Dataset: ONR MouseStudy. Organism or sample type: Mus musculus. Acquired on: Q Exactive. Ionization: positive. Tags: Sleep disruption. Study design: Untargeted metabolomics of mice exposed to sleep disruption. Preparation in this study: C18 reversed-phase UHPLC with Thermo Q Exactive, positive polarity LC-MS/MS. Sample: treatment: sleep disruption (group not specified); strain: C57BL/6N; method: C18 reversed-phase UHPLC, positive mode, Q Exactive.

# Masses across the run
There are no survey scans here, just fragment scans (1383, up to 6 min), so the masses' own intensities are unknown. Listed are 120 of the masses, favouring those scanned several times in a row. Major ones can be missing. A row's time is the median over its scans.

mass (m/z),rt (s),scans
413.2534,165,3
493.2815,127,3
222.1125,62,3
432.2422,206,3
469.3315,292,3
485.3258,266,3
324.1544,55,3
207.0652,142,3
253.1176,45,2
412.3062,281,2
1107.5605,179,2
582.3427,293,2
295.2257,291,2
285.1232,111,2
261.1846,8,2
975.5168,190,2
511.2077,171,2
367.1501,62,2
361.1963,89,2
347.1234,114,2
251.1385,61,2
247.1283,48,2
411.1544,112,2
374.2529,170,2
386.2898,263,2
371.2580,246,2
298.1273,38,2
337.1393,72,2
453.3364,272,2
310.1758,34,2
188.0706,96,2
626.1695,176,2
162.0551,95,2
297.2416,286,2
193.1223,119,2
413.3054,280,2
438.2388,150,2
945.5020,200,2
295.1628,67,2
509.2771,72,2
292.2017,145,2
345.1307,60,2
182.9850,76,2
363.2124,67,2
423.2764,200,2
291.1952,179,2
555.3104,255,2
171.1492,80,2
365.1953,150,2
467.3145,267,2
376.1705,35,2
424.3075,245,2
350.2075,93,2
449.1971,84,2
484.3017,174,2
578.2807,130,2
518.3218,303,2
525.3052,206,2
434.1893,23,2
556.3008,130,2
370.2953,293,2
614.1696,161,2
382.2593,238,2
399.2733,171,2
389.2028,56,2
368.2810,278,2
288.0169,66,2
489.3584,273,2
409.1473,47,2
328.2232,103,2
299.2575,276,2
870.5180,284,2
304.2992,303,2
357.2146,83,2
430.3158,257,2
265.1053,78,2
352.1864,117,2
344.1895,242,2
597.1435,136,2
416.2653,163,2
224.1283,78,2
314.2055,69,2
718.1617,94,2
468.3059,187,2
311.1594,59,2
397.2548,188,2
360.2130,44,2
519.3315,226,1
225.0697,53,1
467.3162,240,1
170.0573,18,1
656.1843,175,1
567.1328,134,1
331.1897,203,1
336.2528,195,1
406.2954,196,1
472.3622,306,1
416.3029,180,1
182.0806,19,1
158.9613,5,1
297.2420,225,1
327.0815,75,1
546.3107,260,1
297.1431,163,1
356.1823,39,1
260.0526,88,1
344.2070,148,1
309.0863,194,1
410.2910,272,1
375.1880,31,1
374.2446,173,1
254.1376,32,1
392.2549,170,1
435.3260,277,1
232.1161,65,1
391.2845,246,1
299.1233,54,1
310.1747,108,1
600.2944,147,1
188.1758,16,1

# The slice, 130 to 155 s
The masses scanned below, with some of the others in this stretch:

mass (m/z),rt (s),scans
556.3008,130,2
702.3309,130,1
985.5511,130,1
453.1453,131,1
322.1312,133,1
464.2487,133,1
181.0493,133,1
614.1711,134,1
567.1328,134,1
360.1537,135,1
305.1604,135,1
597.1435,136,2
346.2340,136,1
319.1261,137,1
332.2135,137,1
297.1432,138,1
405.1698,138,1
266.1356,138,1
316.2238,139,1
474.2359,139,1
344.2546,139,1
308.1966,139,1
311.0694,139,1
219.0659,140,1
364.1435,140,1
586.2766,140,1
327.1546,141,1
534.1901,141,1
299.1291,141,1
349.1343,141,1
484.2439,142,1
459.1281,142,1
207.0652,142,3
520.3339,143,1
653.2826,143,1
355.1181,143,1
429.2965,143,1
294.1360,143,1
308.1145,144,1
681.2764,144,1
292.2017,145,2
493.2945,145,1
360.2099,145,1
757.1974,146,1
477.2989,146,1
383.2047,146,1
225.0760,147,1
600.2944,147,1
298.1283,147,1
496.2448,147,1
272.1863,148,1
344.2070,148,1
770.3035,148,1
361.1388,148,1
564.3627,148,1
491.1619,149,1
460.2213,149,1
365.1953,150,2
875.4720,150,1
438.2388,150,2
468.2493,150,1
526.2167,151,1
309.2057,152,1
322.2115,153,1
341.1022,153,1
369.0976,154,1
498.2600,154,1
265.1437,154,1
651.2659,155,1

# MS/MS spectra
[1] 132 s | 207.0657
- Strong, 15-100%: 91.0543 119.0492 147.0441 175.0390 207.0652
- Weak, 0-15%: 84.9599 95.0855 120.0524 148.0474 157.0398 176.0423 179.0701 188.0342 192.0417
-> Composition C11H11O4+; not identified further. Class: Cinnamic acids and derivatives.
Annotated peaks: 207.0652 C11H11O4+ (precursor); 192.0417 C10H8O4+•; 179.0701 C10H11O3+ (loss of CO); 175.0390 C10H7O3+ (loss of CH4O); 147.0441 C9H7O2+ (loss of C2H4O2); 119.0492 C8H7O+ (loss of C3H4O3); 91.0543 C7H7+

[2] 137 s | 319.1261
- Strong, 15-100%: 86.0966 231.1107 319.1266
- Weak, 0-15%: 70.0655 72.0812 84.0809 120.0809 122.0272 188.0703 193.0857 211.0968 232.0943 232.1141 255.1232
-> Best ion formula, uncertain: C14H20N2NaO5+.
Annotated peaks: 319.1266 C14H20N2NaO5+ (precursor); 255.1232 C13H19O5+ (loss of CHN2Na); 232.0943 C11H15NNaO3+ (loss of C3H5NO2); 231.1107 C11H16N2NaO2+ (loss of C3H4O3); 211.0968 C11H15O4+; 193.0857 C11H13O3+; 188.0703 C11H10NO2+; 120.0809 C8H10N+; 86.0966 C5H12N+; 84.0809 C5H10N+; 72.0812 C4H10N+; 70.0655 C4H8N+

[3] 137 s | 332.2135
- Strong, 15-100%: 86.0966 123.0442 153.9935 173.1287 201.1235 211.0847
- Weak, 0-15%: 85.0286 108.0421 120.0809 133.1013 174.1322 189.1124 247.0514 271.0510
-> By mass alone: 173.1287 C8H17N2O2+, 133.1013 C10H13+, 123.0442 C7H7O2+, 120.0809 C8H10N+, 86.0966 C5H12N+, 85.0286 C4H5O2+. Formula: undetermined. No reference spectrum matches.

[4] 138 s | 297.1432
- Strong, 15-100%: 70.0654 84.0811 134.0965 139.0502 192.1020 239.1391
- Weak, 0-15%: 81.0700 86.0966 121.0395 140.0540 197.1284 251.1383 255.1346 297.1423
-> C14H21N2O5+; most likely C14H20N2O5 as [M+H]+. No structure assigned. Class: Carboxylic acids and derivatives.
Annotated peaks: 297.1423 C14H21N2O5+ (precursor); 255.1346 C12H19N2O4+ (loss of C2H2O); 251.1383 C13H19N2O3+ (loss of CH2O2); 239.1391 C12H19N2O3+ (loss of C2H2O2); 197.1284 C10H17N2O2+; 192.1020 C11H14NO2+; 139.0502 C6H7N2O2+; 134.0965 C9H12N+; 121.0395 C6H5N2O+; 86.0966 C5H12N+; 84.0811 C5H10N+; 81.0700 C6H9+; 70.0654 C4H8N+

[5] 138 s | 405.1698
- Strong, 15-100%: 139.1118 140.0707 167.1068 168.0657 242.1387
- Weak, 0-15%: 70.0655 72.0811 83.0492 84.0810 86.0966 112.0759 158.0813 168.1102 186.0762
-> By mass alone: 168.0657 C8H10NO3+, 158.0813 C7H12NO3+, 140.0707 C7H10NO2+, 139.1118 C9H15O+, 112.0759 C6H10NO+, 86.0966 C5H12N+, 84.0810 C5H10N+, 83.0492 C5H7O+, 72.0811 C4H10N+, 70.0655 C4H8N+. Candidate ion formulas, none certain: C17H29N2O7S+ 0.12. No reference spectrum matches.

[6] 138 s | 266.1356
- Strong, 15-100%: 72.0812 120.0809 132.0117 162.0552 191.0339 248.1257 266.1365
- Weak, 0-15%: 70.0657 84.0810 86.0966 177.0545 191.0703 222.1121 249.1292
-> C12H21NNaO4+; most likely C12H21NO4 as [M+Na]+. No structure assigned. This scan alone may not settle the call.
Annotated peaks: 266.1365 C12H21NNaO4+ (precursor); 248.1257 C12H19NNaO3+ (loss of H2O); 120.0809 C8H10N+; 86.0966 C5H12N+; 84.0810 C5H10N+; 72.0812 C4H10N+; 70.0657 C4H8N+

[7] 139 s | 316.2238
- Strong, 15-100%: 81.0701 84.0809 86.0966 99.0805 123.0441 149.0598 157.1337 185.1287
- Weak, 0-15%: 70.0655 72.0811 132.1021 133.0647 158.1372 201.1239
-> C15H30N3O4+; most likely C15H29N3O4 as [M+H]+. No structure assigned. This scan alone may not settle the call.
Annotated peaks: 201.1239 C9H17N2O3+; 185.1287 C9H17N2O2+; 157.1337 C8H17N2O+; 149.0598 C9H9O2+; 133.0647 C9H9O+; 132.1021 C6H14NO2+; 123.0441 C7H7O2+; 99.0805 C6H11O+; 86.0966 C5H12N+; 84.0809 C5H10N+; 81.0701 C6H9+; 72.0811 C4H10N+; 70.0655 C4H8N+

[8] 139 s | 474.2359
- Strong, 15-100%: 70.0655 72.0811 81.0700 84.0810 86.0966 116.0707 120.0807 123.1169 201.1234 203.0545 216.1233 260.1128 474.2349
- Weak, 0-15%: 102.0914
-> By mass alone: 123.1169 C9H15+, 120.0807 C8H10N+, 116.0707 C5H10NO2+, 102.0914 C5H12NO+, 86.0966 C5H12N+, 84.0810 C5H10N+, 81.0700 C6H9+, 72.0811 C4H10N+, 70.0655 C4H8N+. Formula: undetermined. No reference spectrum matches.

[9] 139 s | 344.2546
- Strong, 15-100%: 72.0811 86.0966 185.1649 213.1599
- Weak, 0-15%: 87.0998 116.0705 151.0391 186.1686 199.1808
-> C17H34N3O4+; most likely C17H33N3O4 as [M+H]+. No structure assigned. Class: Polypeptides.
Annotated peaks: 213.1599 C11H21N2O2+; 199.1808 C11H23N2O+; 185.1649 C10H21N2O+; 151.0391 C8H7O3+; 116.0705 C5H10NO2+; 86.0966 C5H12N+; 72.0811 C4H10N+
Ranked candidates for C17H33N3O4 [M+H]+: Val-Ile-Ile, CCC(C)C(NC(=O)C(NC(=O)C(N)C(C)C)C(C)CC)C(=O)O, p=6%; Val-Ile-Leu, CCC(C)C(NC(=O)C(N)C(C)C)C(=O)NC(CC(C)C)C(=O)O, p=4%; Val-Leu-Ile, CCC(C)C(NC(=O)C(CC(C)C)NC(=O)C(N)C(C)C)C(=O)O, p=3%; other, p=87%

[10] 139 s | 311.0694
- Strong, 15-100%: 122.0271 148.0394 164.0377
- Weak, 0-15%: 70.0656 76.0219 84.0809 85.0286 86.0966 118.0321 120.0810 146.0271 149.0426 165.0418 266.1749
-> C13H15N2O5S+; most likely C13H14N2O5S as [M+H]+. No structure assigned. Class: Carboxylic acids and derivatives.
Annotated peaks: 164.0377 C5H10NO3S+; 148.0394 C8H6NO2+; 146.0271 C5H8NO2S+; 122.0271 C3H8NO2S+; 120.0810 C8H10N+; 118.0321 C4H8NOS+; 85.0286 C4H5O2+; 84.0809 C5H10N+; 76.0219 C2H6NS+; 70.0656 C4H8N+

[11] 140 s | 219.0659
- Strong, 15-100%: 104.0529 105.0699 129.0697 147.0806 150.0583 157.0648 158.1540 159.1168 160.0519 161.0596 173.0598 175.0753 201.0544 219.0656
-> Best formula C12H10O4 as [M+H]+; not identified further.
Annotated peaks: 219.0656 C12H11O4+ (precursor); 201.0544 C12H9O3+ (loss of H2O); 175.0753 C11H11O2+ (loss of CO2); 173.0598 C11H9O2+ (loss of CH2O2); 161.0596 C10H9O2+ (loss of C2H2O2); 160.0519 C10H8O2+•; 157.0648 C11H9O+ (loss of CH2O3); 147.0806 C10H11O+ (loss of C2O3); 129.0697 C10H9+ (loss of C2H2O4); 105.0699 C8H9+

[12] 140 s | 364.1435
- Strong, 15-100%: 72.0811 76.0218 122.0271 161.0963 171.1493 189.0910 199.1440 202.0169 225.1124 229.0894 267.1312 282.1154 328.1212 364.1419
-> Best ion formula, uncertain: C15H26NO7S+.
Annotated peaks: 364.1419 C15H26NO7S+ (precursor); 328.1212 C15H22NO5S+ (loss of 2 H2O); 282.1154 C14H20NO3S+; 229.0894 C11H17O3S+; 225.1124 C12H17O4+; 202.0169 C7H8NO4S+; 189.0910 C12H13O2+; 161.0963 C11H13O+; 122.0271 C3H8NO2S+; 76.0218 C2H6NS+; 72.0811 C4H10N+
Ranked candidates for C15H25NO7S [M+H]+: NC(CSC(CC(=O)CCCCCCCC(=O)O)C(=O)O)C(=O)O (in silico), p=12%; other, p=88%

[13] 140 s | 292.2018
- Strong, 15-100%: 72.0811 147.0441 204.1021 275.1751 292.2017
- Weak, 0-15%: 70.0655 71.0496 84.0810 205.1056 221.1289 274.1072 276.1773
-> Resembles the [M+H]+ spectrum of a known compound (NCCCCNCCCNC(=O)C=Cc1ccccc1, m/z 276.2070); the precursor differs by +O. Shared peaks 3, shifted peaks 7. So [M+H]+ of C16H25N3O2. Most simply an extra oxygen (hydroxylated or oxidized form), position undetermined. The scaffold is a hypothesis.
Annotated peaks: 292.2017 C16H26N3O2+ (precursor); 275.1751 C16H23N2O2+ (loss of NH3); 221.1289 C12H17N2O2+ (loss of C4H9N); 204.1021 C12H14NO2+ (loss of C4H12N2); 147.0441 C9H7O2+; 72.0811 C4H10N+

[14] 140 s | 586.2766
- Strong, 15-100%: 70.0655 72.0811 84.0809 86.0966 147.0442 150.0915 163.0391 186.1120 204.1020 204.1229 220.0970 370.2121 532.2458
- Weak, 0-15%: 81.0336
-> Precursor loses 3 H2O to 532.2458. By mass alone: 150.0915 C9H12NO+, 86.0966 C5H12N+, 84.0809 C5H10N+, 81.0336 C5H5O+, 72.0811 C4H10N+, 70.0655 C4H8N+. Formula: undetermined. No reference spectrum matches.

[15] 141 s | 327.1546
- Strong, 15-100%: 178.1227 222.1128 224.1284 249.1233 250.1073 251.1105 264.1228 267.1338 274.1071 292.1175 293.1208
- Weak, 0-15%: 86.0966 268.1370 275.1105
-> Best ion formula, uncertain: C15H23N2O6+.
Annotated peaks: 292.1175 C15H18NO5+ (loss of H2O + NH3); 274.1071 C15H16NO4+ (loss of 2 H2O + NH3); 267.1338 C13H19N2O4+ (loss of C2H4O2); 264.1228 C14H18NO4+ (loss of CH5NO2); 250.1073 C13H16NO4+ (loss of C2H7NO2); 249.1233 C13H17N2O3+ (loss of C2H6O3); 224.1284 C12H18NO3+; 222.1128 C12H16NO3+; 178.1227 C11H16NO+; 86.0966 C5H12N+

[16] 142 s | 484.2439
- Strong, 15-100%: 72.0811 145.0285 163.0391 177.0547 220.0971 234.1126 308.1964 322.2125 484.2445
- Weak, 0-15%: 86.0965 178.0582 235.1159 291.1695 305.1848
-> Composition C26H34N3O6+; not identified further.
Annotated peaks: 484.2445 C26H34N3O6+ (precursor); 322.2125 C17H28N3O3+; 308.1964 C16H26N3O3+; 305.1848 C17H25N2O3+; 291.1695 C16H23N2O3+; 234.1126 C13H16NO3+; 220.0971 C12H14NO3+; 177.0547 C10H9O3+; 163.0391 C9H7O3+; 145.0285 C9H5O2+; 86.0965 C5H12N+; 72.0811 C4H10N+

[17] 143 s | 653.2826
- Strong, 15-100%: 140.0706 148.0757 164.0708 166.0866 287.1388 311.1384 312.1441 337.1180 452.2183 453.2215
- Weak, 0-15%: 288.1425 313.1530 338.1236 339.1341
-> By mass alone: 140.0706 C7H10NO2+. Formula: undetermined. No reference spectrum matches.

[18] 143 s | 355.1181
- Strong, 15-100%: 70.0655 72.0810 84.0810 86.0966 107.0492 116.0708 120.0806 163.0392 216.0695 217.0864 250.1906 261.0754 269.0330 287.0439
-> By mass alone: 120.0806 C8H10N+, 116.0708 C5H10NO2+, 107.0492 C7H7O+, 86.0966 C5H12N+, 84.0810 C5H10N+, 72.0810 C4H10N+, 70.0655 C4H8N+. Formula: undetermined. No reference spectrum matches.

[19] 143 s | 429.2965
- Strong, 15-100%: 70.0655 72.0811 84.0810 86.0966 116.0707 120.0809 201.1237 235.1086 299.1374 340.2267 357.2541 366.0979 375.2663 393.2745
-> C22H41N2O6+; most likely C22H40N2O6 as [M+H]+. No structure assigned. This scan alone may not settle the call.
Annotated peaks: 393.2745 C22H37N2O4+ (loss of 2 H2O); 375.2663 C22H35N2O3+ (loss of 3 H2O); 357.2541 C22H33N2O2+; 340.2267 C22H30NO2+; 299.1374 C14H21NO6+•; 235.1086 C12H15N2O3+; 201.1237 C9H17N2O3+; 120.0809 C8H10N+; 116.0707 C5H10NO2+; 86.0966 C5H12N+; 84.0810 C5H10N+; 72.0811 C4H10N+; 70.0655 C4H8N+

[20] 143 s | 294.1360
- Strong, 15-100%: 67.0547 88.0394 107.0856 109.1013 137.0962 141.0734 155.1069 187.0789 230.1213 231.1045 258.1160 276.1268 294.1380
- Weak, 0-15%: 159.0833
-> C12H24NO5S+; most likely C12H23NO5S as [M+H]+. No structure assigned. Class: Carboxylic acids and derivatives.
Annotated peaks: 294.1380 C12H24NO5S+ (precursor); 276.1268 C12H22NO4S+ (loss of H2O); 258.1160 C12H20NO3S+ (loss of 2 H2O); 231.1045 C11H19O3S+ (loss of CH5NO2); 230.1213 C11H20NO2S+ (loss of CH2O2 + H2O); 187.0789 C9H15O2S+; 159.0833 C8H15OS+; 155.1069 C9H15O2+; 141.0734 C8H13S+; 137.0962 C9H13O+; 109.1013 C8H13+; 107.0856 C8H11+; 88.0394 C3H6NO2+; 67.0547 C5H7+

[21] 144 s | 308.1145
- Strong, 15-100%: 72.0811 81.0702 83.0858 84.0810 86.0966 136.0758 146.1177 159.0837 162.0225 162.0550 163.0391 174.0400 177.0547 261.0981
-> Best ion formula, uncertain: C15H18NO6+. This scan alone may not settle the call.
Annotated peaks: 177.0547 C10H9O3+; 174.0400 C6H8NO5+; 163.0391 C9H7O3+; 162.0550 C9H8NO2+; 136.0758 C8H10NO+; 86.0966 C5H12N+; 84.0810 C5H10N+; 83.0858 C6H11+; 81.0702 C6H9+; 72.0811 C4H10N+

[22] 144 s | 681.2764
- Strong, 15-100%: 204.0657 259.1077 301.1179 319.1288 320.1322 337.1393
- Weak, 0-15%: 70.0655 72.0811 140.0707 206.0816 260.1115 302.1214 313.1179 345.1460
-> By mass alone: 140.0707 C7H10NO2+, 72.0811 C4H10N+, 70.0655 C4H8N+. Formula: undetermined. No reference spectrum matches.

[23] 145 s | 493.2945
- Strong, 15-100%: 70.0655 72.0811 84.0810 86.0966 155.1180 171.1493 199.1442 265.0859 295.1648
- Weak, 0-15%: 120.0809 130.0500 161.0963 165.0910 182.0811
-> By mass alone: 171.1493 C9H19N2O+, 155.1180 C8H15N2O+, 130.0500 C5H8NO3+, 120.0809 C8H10N+, 86.0966 C5H12N+, 84.0810 C5H10N+, 72.0811 C4H10N+, 70.0655 C4H8N+. Formula: undetermined. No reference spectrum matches.

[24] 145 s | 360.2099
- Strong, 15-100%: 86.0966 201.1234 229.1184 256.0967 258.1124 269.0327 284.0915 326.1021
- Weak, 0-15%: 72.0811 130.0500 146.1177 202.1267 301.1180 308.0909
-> By mass alone: 146.1177 C7H16NO2+, 130.0500 C5H8NO3+, 86.0966 C5H12N+, 72.0811 C4H10N+. Formula: undetermined. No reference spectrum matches.

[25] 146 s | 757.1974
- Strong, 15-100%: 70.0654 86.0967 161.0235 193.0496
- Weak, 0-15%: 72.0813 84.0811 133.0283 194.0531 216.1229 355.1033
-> By mass alone: 86.0967 C5H12N+, 84.0811 C5H10N+, 70.0654 C4H8N+. Formula: undetermined. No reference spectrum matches.

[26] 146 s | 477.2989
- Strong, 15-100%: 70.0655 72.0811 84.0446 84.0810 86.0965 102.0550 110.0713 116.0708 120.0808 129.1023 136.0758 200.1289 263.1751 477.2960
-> By mass alone: 136.0758 C8H10NO+, 129.1023 C6H13N2O+, 120.0808 C8H10N+, 116.0708 C5H10NO2+, 110.0713 C5H8N3+, 102.0550 C4H8NO2+, 86.0965 C5H12N+, 84.0810 C5H10N+, 84.0446 C4H6NO+, 72.0811 C4H10N+, 70.0655 C4H8N+. Formula: undetermined. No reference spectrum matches.

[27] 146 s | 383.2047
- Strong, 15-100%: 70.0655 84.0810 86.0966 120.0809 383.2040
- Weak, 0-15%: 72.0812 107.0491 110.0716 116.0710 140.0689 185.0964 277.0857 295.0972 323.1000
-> By mass alone: 120.0809 C8H10N+, 116.0710 C5H10NO2+, 86.0966 C5H12N+, 84.0810 C5H10N+, 72.0812 C4H10N+, 70.0655 C4H8N+. Formula: undetermined. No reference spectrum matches.

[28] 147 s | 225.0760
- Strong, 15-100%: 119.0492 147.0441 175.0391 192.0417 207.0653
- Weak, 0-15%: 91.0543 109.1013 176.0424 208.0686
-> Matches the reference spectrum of Sinapic acid. Formula C11H12O5, ion [M+H]+, structure COc1cc(C=CC(=O)O)cc(OC)c1O. (Cinnamic acids and derivatives).
Annotated peaks: 207.0653 C11H11O4+ (loss of H2O); 192.0417 C10H8O4+•; 175.0391 C10H7O3+; 147.0441 C9H7O2+ coumaroyl acylium; 119.0492 C8H7O+; 91.0543 C7H7+ benzyl/tropylium

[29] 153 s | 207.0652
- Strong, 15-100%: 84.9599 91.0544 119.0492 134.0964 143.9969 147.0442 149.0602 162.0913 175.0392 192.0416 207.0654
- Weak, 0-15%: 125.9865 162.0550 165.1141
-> Appears at about the same time as scan 28, and the two masses fit one molecule, C11H12O5, as [M+H]+ there and [M+H-H2O]+ here. Likely Sinapic acid, COc1cc(C=CC(=O)O)cc(OC)c1O (C11H12O5, [M+H-H2O]+). Class: Cinnamic acids and derivatives.
Annotated peaks: 207.0654 C11H11O4+ (precursor); 192.0416 C10H8O4+•; 175.0392 C10H7O3+ (loss of CH4O); 149.0602 C9H9O2+ (loss of C2H2O2); 147.0442 C9H7O2+ coumaroyl acylium; 119.0492 C8H7O+ (loss of C3H4O3); 91.0544 C7H7+ benzyl/tropylium
Ranked candidates for C11H12O5 [M+H-H2O]+: Sinapic acid, COc1cc(C=CC(=O)O)cc(OC)c1O, p=81%; other, p=19%

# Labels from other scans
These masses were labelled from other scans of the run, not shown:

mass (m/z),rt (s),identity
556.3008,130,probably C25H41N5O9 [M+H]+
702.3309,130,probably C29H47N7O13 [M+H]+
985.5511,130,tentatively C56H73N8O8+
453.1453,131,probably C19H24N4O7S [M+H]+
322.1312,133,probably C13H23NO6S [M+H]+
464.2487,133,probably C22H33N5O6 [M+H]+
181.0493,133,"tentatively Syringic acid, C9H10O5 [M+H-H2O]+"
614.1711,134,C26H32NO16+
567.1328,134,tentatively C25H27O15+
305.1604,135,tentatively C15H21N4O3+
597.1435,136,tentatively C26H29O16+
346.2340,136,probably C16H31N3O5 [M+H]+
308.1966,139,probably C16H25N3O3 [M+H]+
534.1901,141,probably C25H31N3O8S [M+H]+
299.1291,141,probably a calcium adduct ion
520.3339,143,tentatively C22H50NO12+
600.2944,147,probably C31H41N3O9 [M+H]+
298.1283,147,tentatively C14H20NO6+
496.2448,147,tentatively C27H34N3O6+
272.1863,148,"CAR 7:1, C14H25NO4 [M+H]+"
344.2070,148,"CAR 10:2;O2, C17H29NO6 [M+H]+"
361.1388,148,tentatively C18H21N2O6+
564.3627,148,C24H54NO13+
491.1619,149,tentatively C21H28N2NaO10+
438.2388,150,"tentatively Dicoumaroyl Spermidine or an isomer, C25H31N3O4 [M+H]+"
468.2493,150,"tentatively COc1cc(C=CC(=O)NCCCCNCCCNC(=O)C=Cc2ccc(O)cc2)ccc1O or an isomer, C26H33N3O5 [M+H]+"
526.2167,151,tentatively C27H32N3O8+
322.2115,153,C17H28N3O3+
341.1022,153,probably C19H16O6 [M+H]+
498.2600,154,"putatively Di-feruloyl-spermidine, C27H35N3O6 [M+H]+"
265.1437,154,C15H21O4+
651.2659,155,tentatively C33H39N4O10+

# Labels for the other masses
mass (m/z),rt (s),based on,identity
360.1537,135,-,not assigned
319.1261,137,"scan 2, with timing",probably [M+Na]+ of the molecule that gives 297.1432 (C14H20N2O5)
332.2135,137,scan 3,not assigned
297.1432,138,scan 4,probably C14H20N2O5 [M+H]+
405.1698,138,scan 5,not assigned
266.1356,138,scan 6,probably C12H21NO4 [M+Na]+
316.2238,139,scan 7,probably C15H29N3O4 [M+H]+
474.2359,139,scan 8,not assigned
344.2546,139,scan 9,probably C17H33N3O4 [M+H]+
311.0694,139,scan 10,probably C13H14N2O5S [M+H]+
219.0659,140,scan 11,probably C12H10O4 [M+H]+
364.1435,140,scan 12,tentatively C15H26NO7S+
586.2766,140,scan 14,not assigned
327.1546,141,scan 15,tentatively C15H23N2O6+
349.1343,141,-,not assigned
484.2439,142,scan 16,C26H34N3O6+
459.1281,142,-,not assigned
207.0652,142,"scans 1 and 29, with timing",probably [M+H-H2O]+ of the molecule that gives 225.0760 (putatively Sinapic acid)
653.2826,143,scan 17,not assigned
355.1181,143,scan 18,not assigned
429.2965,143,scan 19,probably C22H40N2O6 [M+H]+
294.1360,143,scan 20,probably C12H23NO5S [M+H]+
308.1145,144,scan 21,tentatively C15H18NO6+
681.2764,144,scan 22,not assigned
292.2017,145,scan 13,probably C16H25N3O2 [M+H]+
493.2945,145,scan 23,not assigned
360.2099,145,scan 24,not assigned
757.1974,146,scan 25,not assigned
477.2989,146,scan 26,not assigned
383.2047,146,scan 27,not assigned
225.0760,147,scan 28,"putatively Sinapic acid, C11H12O5 [M+H]+"
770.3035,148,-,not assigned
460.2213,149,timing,probably [M+Na]+ of the molecule that gives 438.2388 (tentatively Dicoumaroyl Spermidine or an isomer)
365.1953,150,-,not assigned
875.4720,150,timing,probably [2M+H]+ of the molecule that gives 438.2388 (tentatively Dicoumaroyl Spermidine or an isomer)
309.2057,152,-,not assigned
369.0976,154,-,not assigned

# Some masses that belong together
- At 138 s, 2 masses probably come from one molecule, C14H20N2O5: 297.1432 [M+H]+ and 319.1261 [M+Na]+.
- At 147 s, 2 masses probably come from one molecule, putatively Sinapic acid (C11H12O5): 225.0760 [M+H]+ and 207.0652 [M+H-H2O]+.
- At 150 s, 3 masses probably come from one molecule, tentatively Dicoumaroyl Spermidine or an isomer (C25H31N3O4): 438.2388 [M+H]+, 460.2213 [M+Na]+ and 875.4720 [2M+H]+.